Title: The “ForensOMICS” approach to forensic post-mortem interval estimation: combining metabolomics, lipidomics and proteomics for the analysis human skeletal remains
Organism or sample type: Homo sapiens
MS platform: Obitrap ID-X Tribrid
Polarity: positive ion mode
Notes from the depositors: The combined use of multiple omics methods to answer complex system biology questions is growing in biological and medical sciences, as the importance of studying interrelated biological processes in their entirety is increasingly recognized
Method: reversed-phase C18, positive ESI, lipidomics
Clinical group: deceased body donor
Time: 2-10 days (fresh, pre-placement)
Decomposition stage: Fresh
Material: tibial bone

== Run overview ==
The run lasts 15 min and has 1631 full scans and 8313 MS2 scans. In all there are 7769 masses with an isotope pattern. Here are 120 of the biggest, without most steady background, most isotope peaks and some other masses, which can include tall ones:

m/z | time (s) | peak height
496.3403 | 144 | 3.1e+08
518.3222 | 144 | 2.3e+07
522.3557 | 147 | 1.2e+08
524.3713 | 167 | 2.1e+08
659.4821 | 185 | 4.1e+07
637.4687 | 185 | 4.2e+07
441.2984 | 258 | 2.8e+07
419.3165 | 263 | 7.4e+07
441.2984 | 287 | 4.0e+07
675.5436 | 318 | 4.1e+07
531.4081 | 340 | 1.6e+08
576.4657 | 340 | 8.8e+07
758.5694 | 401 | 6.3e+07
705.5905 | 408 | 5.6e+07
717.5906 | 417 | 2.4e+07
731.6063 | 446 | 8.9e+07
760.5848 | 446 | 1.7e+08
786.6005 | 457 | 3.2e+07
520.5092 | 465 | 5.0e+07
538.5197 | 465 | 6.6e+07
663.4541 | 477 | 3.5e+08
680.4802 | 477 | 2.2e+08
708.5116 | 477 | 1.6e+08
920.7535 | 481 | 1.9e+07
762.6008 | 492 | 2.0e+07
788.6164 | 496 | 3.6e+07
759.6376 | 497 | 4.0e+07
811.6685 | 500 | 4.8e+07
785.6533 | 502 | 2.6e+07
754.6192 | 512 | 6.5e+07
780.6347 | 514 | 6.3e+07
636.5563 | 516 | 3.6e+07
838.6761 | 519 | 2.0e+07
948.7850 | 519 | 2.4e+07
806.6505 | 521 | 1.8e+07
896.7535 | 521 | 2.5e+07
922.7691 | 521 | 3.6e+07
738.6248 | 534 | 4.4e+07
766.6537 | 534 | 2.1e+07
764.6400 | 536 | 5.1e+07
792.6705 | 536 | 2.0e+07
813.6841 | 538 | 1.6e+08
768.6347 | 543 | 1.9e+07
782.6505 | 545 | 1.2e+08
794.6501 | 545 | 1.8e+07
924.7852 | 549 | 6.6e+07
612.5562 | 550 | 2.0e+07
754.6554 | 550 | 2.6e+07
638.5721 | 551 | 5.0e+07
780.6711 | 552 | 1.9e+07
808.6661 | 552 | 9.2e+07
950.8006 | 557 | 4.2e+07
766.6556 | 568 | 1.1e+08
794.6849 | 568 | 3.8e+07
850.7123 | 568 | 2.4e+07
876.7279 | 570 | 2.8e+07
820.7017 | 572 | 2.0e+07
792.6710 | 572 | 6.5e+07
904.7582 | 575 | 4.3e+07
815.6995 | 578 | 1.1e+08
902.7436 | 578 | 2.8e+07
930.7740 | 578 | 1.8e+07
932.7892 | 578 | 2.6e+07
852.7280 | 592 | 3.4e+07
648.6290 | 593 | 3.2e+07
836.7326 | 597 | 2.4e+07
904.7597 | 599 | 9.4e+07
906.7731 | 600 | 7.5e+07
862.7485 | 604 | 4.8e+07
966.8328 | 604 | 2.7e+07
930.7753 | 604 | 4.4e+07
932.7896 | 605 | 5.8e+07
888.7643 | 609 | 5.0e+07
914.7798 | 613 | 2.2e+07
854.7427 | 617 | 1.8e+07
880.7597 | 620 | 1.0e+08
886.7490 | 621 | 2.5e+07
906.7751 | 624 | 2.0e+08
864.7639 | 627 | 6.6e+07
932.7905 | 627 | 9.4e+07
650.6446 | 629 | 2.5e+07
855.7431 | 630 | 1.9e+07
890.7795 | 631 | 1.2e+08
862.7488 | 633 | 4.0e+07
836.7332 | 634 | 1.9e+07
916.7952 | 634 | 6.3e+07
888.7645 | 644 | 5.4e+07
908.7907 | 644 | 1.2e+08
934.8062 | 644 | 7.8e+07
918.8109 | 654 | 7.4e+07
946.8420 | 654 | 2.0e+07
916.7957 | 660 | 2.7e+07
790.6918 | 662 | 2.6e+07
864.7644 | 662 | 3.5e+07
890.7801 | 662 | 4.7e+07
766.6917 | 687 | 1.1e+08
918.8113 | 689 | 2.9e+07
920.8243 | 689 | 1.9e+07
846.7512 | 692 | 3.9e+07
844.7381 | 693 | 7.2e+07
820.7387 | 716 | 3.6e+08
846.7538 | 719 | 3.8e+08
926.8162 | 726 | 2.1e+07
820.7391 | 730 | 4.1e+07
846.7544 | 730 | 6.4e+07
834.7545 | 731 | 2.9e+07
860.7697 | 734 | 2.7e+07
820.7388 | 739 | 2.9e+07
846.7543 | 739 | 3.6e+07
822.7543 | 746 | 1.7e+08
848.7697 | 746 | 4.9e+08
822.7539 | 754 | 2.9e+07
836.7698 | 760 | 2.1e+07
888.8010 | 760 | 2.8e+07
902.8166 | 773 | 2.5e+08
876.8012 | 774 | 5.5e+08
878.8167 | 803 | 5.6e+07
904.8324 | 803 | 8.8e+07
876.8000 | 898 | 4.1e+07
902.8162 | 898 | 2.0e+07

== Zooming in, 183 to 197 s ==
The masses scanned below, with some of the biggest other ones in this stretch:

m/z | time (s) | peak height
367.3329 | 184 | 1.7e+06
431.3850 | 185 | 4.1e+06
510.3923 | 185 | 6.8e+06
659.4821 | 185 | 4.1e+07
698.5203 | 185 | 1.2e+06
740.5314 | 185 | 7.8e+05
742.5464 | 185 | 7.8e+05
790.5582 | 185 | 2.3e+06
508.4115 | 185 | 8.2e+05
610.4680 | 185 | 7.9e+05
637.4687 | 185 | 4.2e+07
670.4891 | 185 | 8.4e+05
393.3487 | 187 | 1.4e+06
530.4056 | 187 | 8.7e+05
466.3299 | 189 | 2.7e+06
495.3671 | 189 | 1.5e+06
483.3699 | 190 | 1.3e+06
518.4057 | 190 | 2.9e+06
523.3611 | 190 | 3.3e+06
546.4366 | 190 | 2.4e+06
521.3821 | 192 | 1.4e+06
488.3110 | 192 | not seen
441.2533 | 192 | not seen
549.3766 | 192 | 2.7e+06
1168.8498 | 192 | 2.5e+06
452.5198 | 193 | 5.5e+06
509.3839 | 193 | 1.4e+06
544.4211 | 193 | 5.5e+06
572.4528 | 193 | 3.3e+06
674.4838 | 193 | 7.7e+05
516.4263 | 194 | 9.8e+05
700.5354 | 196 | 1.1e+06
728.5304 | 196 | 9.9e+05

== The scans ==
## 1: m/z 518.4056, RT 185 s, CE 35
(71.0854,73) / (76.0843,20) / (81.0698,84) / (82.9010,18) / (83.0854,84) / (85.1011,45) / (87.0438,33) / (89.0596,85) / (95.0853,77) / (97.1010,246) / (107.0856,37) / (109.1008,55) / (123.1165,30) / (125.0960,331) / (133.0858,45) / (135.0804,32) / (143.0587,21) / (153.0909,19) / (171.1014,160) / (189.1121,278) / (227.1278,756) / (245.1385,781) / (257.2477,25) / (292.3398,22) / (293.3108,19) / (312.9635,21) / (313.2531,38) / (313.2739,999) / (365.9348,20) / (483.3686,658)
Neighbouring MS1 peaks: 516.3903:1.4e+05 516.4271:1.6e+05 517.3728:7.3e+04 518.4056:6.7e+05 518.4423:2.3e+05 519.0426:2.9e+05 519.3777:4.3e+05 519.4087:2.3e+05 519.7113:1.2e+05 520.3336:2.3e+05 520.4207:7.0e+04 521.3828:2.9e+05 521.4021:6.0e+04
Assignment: Ion formula probably C28H56NO7+.
Peaks: m/z 71.0854 C5H11+ | m/z 81.0698 C6H9+ | m/z 83.0854 C6H11+ | m/z 85.1011 C6H13+ | m/z 95.0853 C7H11+ | m/z 97.1010 C7H13+ | m/z 109.1008 C8H13+ | m/z 125.0960 C8H13O+ | m/z 171.1014 C9H15O3+ | m/z 189.1121 C9H17O4+ | m/z 227.1278 C12H19O4+ | m/z 245.1385 C12H21O5+ | m/z 313.2739 C19H37O3+ | m/z 483.3686 C28H51O6+ (H2O + NH3 lost)

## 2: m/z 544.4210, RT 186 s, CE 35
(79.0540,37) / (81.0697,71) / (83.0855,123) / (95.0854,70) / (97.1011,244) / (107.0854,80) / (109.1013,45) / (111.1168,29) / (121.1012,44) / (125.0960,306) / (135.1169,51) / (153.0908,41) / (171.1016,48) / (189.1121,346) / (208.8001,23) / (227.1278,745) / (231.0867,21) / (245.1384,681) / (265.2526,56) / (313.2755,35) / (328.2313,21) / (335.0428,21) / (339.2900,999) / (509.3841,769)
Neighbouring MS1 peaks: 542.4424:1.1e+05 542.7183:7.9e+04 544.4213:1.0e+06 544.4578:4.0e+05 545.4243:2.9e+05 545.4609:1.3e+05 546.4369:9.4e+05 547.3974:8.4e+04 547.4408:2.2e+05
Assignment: The ion is C30H58NO7+. Estimated probability 1.00. Class: Glycerolipids.
Peaks: m/z 81.0697 C6H9+ | m/z 83.0855 C6H11+ | m/z 95.0854 C7H11+ | m/z 97.1011 C7H13+ | m/z 107.0854 C8H11+ | m/z 109.1013 C8H13+ | m/z 121.1012 C9H13+ | m/z 125.0960 C8H13O+ | m/z 135.1169 C10H15+ | m/z 153.0908 C9H13O2+ | m/z 171.1016 C9H15O3+ | m/z 189.1121 C9H17O4+ | m/z 227.1278 C12H19O4+ | m/z 245.1384 C12H21O5+ | m/z 265.2526 C18H33O+ | m/z 339.2900 C21H39O3+ | m/z 509.3841 C30H53O6+ (H2O + NH3 lost)

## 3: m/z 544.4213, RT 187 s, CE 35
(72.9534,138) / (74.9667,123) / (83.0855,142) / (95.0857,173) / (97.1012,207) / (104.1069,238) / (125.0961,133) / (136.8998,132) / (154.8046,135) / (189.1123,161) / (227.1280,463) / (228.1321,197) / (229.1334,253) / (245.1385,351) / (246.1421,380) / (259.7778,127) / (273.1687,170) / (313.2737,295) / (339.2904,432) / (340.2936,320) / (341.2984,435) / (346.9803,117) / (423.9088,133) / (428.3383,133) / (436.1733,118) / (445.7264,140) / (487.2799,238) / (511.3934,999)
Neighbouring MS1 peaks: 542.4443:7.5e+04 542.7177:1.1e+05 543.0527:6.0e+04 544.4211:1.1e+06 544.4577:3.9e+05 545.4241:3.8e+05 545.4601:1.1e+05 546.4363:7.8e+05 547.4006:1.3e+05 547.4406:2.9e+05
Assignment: The ion is C30H58NO7+. A better scan would help confirm this. Some main peaks are unassigned, so the spectrum may be mixed.

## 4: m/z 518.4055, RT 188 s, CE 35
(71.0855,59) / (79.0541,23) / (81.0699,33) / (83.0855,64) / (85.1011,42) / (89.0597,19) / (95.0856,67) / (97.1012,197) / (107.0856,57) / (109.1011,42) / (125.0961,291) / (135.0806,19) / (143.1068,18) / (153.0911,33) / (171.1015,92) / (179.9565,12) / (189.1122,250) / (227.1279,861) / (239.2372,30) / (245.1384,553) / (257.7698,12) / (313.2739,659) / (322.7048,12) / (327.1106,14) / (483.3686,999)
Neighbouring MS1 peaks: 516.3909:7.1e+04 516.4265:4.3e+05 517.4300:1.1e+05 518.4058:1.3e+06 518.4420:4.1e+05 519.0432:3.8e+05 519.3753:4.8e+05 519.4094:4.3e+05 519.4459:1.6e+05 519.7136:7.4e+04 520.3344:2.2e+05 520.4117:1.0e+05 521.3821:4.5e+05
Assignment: Ion formula probably C28H56NO7+.
Peaks: m/z 71.0855 C5H11+ | m/z 83.0855 C6H11+ | m/z 85.1011 C6H13+ | m/z 95.0856 C7H11+ | m/z 97.1012 C7H13+ | m/z 107.0856 C8H11+ | m/z 109.1011 C8H13+ | m/z 125.0961 C8H13O+ | m/z 171.1015 C9H15O3+ | m/z 189.1122 C9H17O4+ | m/z 227.1279 C12H19O4+ | m/z 245.1384 C12H21O5+ | m/z 313.2739 C19H37O3+ | m/z 483.3686 C28H51O6+ (H2O + NH3 lost)

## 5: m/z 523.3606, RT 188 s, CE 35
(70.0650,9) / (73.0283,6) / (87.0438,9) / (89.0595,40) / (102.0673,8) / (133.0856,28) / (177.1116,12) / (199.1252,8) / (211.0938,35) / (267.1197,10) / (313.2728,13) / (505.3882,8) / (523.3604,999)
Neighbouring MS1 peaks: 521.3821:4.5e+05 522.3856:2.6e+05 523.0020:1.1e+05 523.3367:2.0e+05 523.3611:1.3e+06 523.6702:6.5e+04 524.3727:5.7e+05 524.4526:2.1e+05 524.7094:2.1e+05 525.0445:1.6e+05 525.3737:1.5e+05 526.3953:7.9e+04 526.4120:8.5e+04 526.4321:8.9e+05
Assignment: Appears at about the same time as scan 1, and together they fit one molecule, C28H52O7, as [M+NH4]+ there and [M+Na]+ here. Going by this scan only: Fragments with one fitting formula: 89.0595 C4H9O2+, 87.0438 C4H7O2+, 73.0283 C3H5O2+, 70.0650 C4H8N+. Possible markers: 89.0595 (polyethylene glycol unit), 70.0650 (proline immonium).

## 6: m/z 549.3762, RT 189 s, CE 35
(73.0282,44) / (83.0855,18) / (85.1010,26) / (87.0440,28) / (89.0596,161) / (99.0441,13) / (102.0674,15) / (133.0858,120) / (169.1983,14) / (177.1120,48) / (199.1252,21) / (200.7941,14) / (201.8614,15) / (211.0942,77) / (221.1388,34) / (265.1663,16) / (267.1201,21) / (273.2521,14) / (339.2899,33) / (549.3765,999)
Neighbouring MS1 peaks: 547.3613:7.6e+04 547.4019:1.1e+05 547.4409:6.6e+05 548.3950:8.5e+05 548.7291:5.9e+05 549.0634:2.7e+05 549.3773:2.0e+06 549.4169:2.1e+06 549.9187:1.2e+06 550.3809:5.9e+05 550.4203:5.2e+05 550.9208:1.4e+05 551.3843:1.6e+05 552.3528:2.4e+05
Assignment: Appears at about the same time as scan 2, and the two masses fit one molecule, C30H54O7, as [M+NH4]+ there and [M+Na]+ here. That would make the ion C30H54NaO7+.
Peaks: m/z 73.0282 C3H5O2+ | m/z 83.0855 C6H11+ | m/z 85.1010 C6H13+ | m/z 87.0440 C4H7O2+ | m/z 99.0441 C5H7O2+ | m/z 211.0942 C9H16NaO4+ | m/z 267.1201 C12H20NaO5+ | m/z 339.2899 C21H39O3+ | m/z 549.3765 C30H54NaO7+ precursor

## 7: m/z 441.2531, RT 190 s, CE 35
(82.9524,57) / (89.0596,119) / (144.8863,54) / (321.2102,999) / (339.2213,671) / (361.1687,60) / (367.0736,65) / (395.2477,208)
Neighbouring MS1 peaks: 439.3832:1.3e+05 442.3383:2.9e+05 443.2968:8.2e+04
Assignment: Losses from the precursor: CH2O2 to 395.2477. Fragments with one fitting formula: 89.0596 C4H9O2+. Tentative formulas, best first: C20H43O6P2+, score 0.48; C21H37N4O4S+, score 0.17.

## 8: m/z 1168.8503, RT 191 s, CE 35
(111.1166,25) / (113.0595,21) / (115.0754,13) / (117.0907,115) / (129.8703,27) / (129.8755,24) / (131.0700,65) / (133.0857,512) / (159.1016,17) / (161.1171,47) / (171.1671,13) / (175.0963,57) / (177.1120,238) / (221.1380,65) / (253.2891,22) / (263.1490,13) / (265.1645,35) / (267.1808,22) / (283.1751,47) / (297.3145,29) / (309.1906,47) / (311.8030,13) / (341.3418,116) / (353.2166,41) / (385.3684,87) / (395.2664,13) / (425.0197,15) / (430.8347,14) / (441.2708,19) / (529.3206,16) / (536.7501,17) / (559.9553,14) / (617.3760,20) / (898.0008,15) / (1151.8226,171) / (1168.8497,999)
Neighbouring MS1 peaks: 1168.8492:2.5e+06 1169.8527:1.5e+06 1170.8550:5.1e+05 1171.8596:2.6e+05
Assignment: Ion C58H122NO21+, likely [M+NH4]+ of C58H118O21; structure open. Estimated probability 0.75.
Peaks: m/z 111.1166 C8H15+ | m/z 113.0595 C6H9O2+ | m/z 117.0907 C6H13O2+ | m/z 131.0700 C6H11O3+ | m/z 161.1171 C8H17O3+ | m/z 175.0963 C8H15O4+ | m/z 177.1120 C8H17O4+ | m/z 221.1380 C10H21O5+ | m/z 253.2891 C18H37+ | m/z 265.1645 C12H25O6+ | m/z 267.1808 C12H27O6+ | m/z 283.1751 C12H27O7+ | m/z 297.3145 C20H41O+ | m/z 309.1906 C14H29O7+ | m/z 341.3418 C22H45O2+ | m/z 353.2166 C16H33O8+ | m/z 385.3684 C24H49O3+ | m/z 1151.8226 C58H119O21+ (NH3 lost) | m/z 1168.8497 C58H122NO21+ precursor
Chance of each structure for C58H118O21 [M+NH4]+: CCCCCCCCCCCCCCCCCCOCCOCCOCCOCCOCCOCCOCCOCCOCCOCCOCCOCCOCCOCCOCCOCCOCCOCCOCCOCCO (0.27) | something else (0.73)

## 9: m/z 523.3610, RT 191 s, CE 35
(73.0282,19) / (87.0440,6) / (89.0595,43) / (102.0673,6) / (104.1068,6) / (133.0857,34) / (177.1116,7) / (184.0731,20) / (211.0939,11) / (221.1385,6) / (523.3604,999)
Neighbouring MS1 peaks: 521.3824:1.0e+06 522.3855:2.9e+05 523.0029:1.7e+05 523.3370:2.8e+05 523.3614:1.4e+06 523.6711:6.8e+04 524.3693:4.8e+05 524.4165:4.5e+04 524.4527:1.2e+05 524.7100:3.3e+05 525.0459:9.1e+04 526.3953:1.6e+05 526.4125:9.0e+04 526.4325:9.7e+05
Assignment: Appears at about the same time as scan 1, and together they fit one molecule, C28H52O7, as [M+NH4]+ there and [M+Na]+ here. Without that clue: Fragments with one fitting formula: 104.1068 C5H14NO+, 89.0595 C4H9O2+, 87.0440 C4H7O2+, 73.0282 C3H5O2+. Possible markers: 89.0595 (polyethylene glycol unit).

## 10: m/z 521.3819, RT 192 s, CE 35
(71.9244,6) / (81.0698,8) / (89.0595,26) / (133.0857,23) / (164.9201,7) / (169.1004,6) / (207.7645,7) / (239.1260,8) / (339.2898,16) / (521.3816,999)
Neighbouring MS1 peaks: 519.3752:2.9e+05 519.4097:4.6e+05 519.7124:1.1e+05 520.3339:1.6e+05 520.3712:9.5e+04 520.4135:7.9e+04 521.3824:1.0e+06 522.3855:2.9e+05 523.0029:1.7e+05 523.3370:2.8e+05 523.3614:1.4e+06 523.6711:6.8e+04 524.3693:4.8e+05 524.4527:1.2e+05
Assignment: Ion formula probably C29H54NaO6+. Another ion of the same compound would help confirm this. Estimated probability 0.74.
Peaks: m/z 81.0698 C6H9+ | m/z 169.1004 C13H13+ | m/z 239.1260 C11H20NaO4+ | m/z 339.2898 C21H39O3+ | m/z 521.3816 C29H54NaO6+ precursor

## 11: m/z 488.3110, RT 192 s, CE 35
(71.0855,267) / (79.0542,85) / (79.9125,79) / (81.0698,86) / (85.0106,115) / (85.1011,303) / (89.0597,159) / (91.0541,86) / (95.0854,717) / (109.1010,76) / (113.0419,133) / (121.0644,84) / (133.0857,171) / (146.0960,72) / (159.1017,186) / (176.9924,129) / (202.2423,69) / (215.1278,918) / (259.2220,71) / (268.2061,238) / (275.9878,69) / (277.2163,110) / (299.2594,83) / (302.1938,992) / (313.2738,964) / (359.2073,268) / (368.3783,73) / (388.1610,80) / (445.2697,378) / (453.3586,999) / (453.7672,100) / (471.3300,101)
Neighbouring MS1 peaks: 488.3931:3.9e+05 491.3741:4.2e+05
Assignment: Ion formula probably C23H48NNaO6P+. A better scan would help confirm this. Estimated probability 0.71.
Peaks: m/z 71.0855 C5H11+ | m/z 79.0542 C6H7+ | m/z 81.0698 C6H9+ | m/z 85.1011 C6H13+ | m/z 91.0541 C7H7+ | m/z 95.0854 C7H11+ | m/z 109.1010 C8H13+ | m/z 121.0644 C8H9O+ | m/z 146.0960 C10H12N+ | m/z 159.1017 C8H15O3+ | m/z 176.9924 C3H7NaO5P+ | m/z 268.2061 C19H26N+ | m/z 313.2738 C19H37O3+ | m/z 445.2697 C21H43NaO6P+ (C2H5N lost)

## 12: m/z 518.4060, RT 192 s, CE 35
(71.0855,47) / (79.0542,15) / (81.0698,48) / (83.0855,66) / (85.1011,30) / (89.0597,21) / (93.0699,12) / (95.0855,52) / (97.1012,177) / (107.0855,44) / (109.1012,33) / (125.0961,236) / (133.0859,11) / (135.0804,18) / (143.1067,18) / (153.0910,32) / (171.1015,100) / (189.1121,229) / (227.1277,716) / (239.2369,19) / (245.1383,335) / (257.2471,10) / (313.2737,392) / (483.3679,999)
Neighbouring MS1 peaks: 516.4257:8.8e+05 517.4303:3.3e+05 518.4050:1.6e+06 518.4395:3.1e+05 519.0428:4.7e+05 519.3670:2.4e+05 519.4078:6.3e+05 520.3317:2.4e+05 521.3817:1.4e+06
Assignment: Ion formula probably C28H56NO7+.
Peaks: m/z 71.0855 C5H11+ | m/z 81.0698 C6H9+ | m/z 83.0855 C6H11+ | m/z 95.0855 C7H11+ | m/z 97.1012 C7H13+ | m/z 107.0855 C8H11+ | m/z 125.0961 C8H13O+ | m/z 171.1015 C9H15O3+ | m/z 189.1121 C9H17O4+ | m/z 227.1277 C12H19O4+ | m/z 245.1383 C12H21O5+ | m/z 313.2737 C19H37O3+ | m/z 483.3679 C28H51O6+ (H2O + NH3 lost)

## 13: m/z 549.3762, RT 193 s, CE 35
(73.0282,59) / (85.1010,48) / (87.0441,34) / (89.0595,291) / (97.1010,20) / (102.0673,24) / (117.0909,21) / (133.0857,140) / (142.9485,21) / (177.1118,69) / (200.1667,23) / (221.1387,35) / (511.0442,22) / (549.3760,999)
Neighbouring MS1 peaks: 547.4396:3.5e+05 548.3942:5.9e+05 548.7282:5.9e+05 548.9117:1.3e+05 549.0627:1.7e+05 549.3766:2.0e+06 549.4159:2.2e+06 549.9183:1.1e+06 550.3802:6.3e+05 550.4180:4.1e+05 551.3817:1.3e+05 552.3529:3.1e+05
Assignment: Elutes with scan 2, and the two masses fit one molecule, C30H54O7, as [M+NH4]+ there and [M+Na]+ here. The ion is then C30H54NaO7+.
Peaks: m/z 73.0282 C3H5O2+ | m/z 85.1010 C6H13+ | m/z 87.0441 C4H7O2+ | m/z 97.1010 C7H13+ | m/z 117.0909 C6H13O2+ | m/z 549.3760 C30H54NaO7+ precursor

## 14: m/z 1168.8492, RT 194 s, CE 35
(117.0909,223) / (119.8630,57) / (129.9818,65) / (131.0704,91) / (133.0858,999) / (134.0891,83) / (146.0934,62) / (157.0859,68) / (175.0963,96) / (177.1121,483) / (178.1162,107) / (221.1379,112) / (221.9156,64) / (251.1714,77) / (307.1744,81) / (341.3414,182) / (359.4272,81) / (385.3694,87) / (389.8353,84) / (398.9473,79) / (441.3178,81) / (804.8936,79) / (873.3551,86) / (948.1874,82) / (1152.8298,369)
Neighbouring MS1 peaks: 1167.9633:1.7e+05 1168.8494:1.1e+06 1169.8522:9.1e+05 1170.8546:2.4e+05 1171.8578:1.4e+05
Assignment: Tentatively CCCCCCCCCCCCCCCCCCOCCOCCOCCOCCOCCOCCOCCOCCOCCOCCOCCOCCOCCOCCOCCOCCOCCOCCOCCOCCO or a related isomer (C58H118O21, [M+NH4]+). Estimated probability 0.51.
Peaks: m/z 117.0909 C6H13O2+ | m/z 131.0704 C6H11O3+ | m/z 157.0859 C8H13O3+ | m/z 175.0963 C8H15O4+ | m/z 177.1121 C8H17O4+ | m/z 221.1379 C10H21O5+ | m/z 307.1744 C14H27O7+ | m/z 341.3414 C22H45O2+
Chance of each structure for C58H118O21 [M+NH4]+: CCCCCCCCCCCCCCCCCCOCCOCCOCCOCCOCCOCCOCCOCCOCCOCCOCCOCCOCCOCCOCCOCCOCCOCCOCCOCCO (0.33) | something else (0.67)

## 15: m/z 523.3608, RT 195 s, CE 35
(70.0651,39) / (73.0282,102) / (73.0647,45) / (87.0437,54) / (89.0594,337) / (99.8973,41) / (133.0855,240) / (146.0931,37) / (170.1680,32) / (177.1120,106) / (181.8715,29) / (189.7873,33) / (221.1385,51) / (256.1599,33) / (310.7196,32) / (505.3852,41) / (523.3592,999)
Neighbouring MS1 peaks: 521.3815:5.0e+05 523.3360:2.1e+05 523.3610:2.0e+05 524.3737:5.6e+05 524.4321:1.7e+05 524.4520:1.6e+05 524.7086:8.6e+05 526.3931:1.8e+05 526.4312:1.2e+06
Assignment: Comes out with scan 1, and together they fit one molecule, C28H52O7, as [M+NH4]+ there and [M+Na]+ here. From this scan alone: Fragments with one fitting formula: 89.0594 C4H9O2+, 87.0437 C4H7O2+, 73.0647 C4H9O+, 73.0282 C3H5O2+, 70.0651 C4H8N+. Possible markers: 89.0594 (polyethylene glycol unit). The spectrum may be mixed.

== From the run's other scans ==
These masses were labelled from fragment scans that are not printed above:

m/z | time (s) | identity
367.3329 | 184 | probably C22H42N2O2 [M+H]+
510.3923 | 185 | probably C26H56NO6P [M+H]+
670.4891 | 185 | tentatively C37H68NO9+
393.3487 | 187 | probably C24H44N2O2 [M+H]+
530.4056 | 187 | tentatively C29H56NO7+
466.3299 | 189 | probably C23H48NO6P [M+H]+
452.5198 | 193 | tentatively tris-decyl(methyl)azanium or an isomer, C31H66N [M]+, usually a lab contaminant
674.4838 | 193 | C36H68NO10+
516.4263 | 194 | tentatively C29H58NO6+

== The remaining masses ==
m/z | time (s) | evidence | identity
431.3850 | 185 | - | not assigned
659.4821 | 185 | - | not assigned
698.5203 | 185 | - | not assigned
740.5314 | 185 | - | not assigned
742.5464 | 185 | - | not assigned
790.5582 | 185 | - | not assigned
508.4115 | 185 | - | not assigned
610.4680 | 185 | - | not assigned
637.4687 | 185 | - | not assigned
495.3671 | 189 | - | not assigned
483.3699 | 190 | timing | probably [M+H-H2O]+ of the molecule that gives 518.4057 (tentatively C28H52O7)
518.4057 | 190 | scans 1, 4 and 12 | tentatively C28H56NO7+, which with 523.3611 and 483.3699 fits [M+NH4]+ of C28H52O7
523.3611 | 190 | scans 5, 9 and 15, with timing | probably [M+Na]+ of the molecule that gives 518.4057 (tentatively C28H52O7)
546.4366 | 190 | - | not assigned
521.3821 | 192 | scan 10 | tentatively C29H54NaO6+
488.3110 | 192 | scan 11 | tentatively C23H48NNaO6P+ (not in the survey scan, so doubtful)
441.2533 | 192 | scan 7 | not assigned
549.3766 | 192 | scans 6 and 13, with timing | probably [M+Na]+ of the molecule that gives 544.4211 (C30H54O7)
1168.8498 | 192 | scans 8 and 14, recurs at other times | tentatively CCCCCCCCCCCCCCCCCCOCCOCCOCCOCCOCCOCCOCCOCCOCCOCCOCCOCCOCCOCCOCCOCCOCCOCCOCCOCCO or an isomer, C58H118O21 [M+NH4]+, usually a lab contaminant (perhaps background, or a peak's tail)
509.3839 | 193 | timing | probably [M+H-H2O]+ of the molecule that gives 544.4211 (C30H54O7)
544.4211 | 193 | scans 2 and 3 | C30H58NO7+, which with 549.3766 and 509.3839 fits [M+NH4]+ of C30H54O7
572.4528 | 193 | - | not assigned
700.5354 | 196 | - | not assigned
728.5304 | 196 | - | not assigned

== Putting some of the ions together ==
- At 190 s, 3 masses probably come from one molecule, C28H52O7: 518.4057 [M+NH4]+, 523.3611 [M+Na]+ and 483.3699 [M+H-H2O]+.
- At 193 s, 3 masses probably come from one molecule, C30H54O7: 544.4211 [M+NH4]+, 549.3766 [M+Na]+ and 509.3839 [M+H-H2O]+.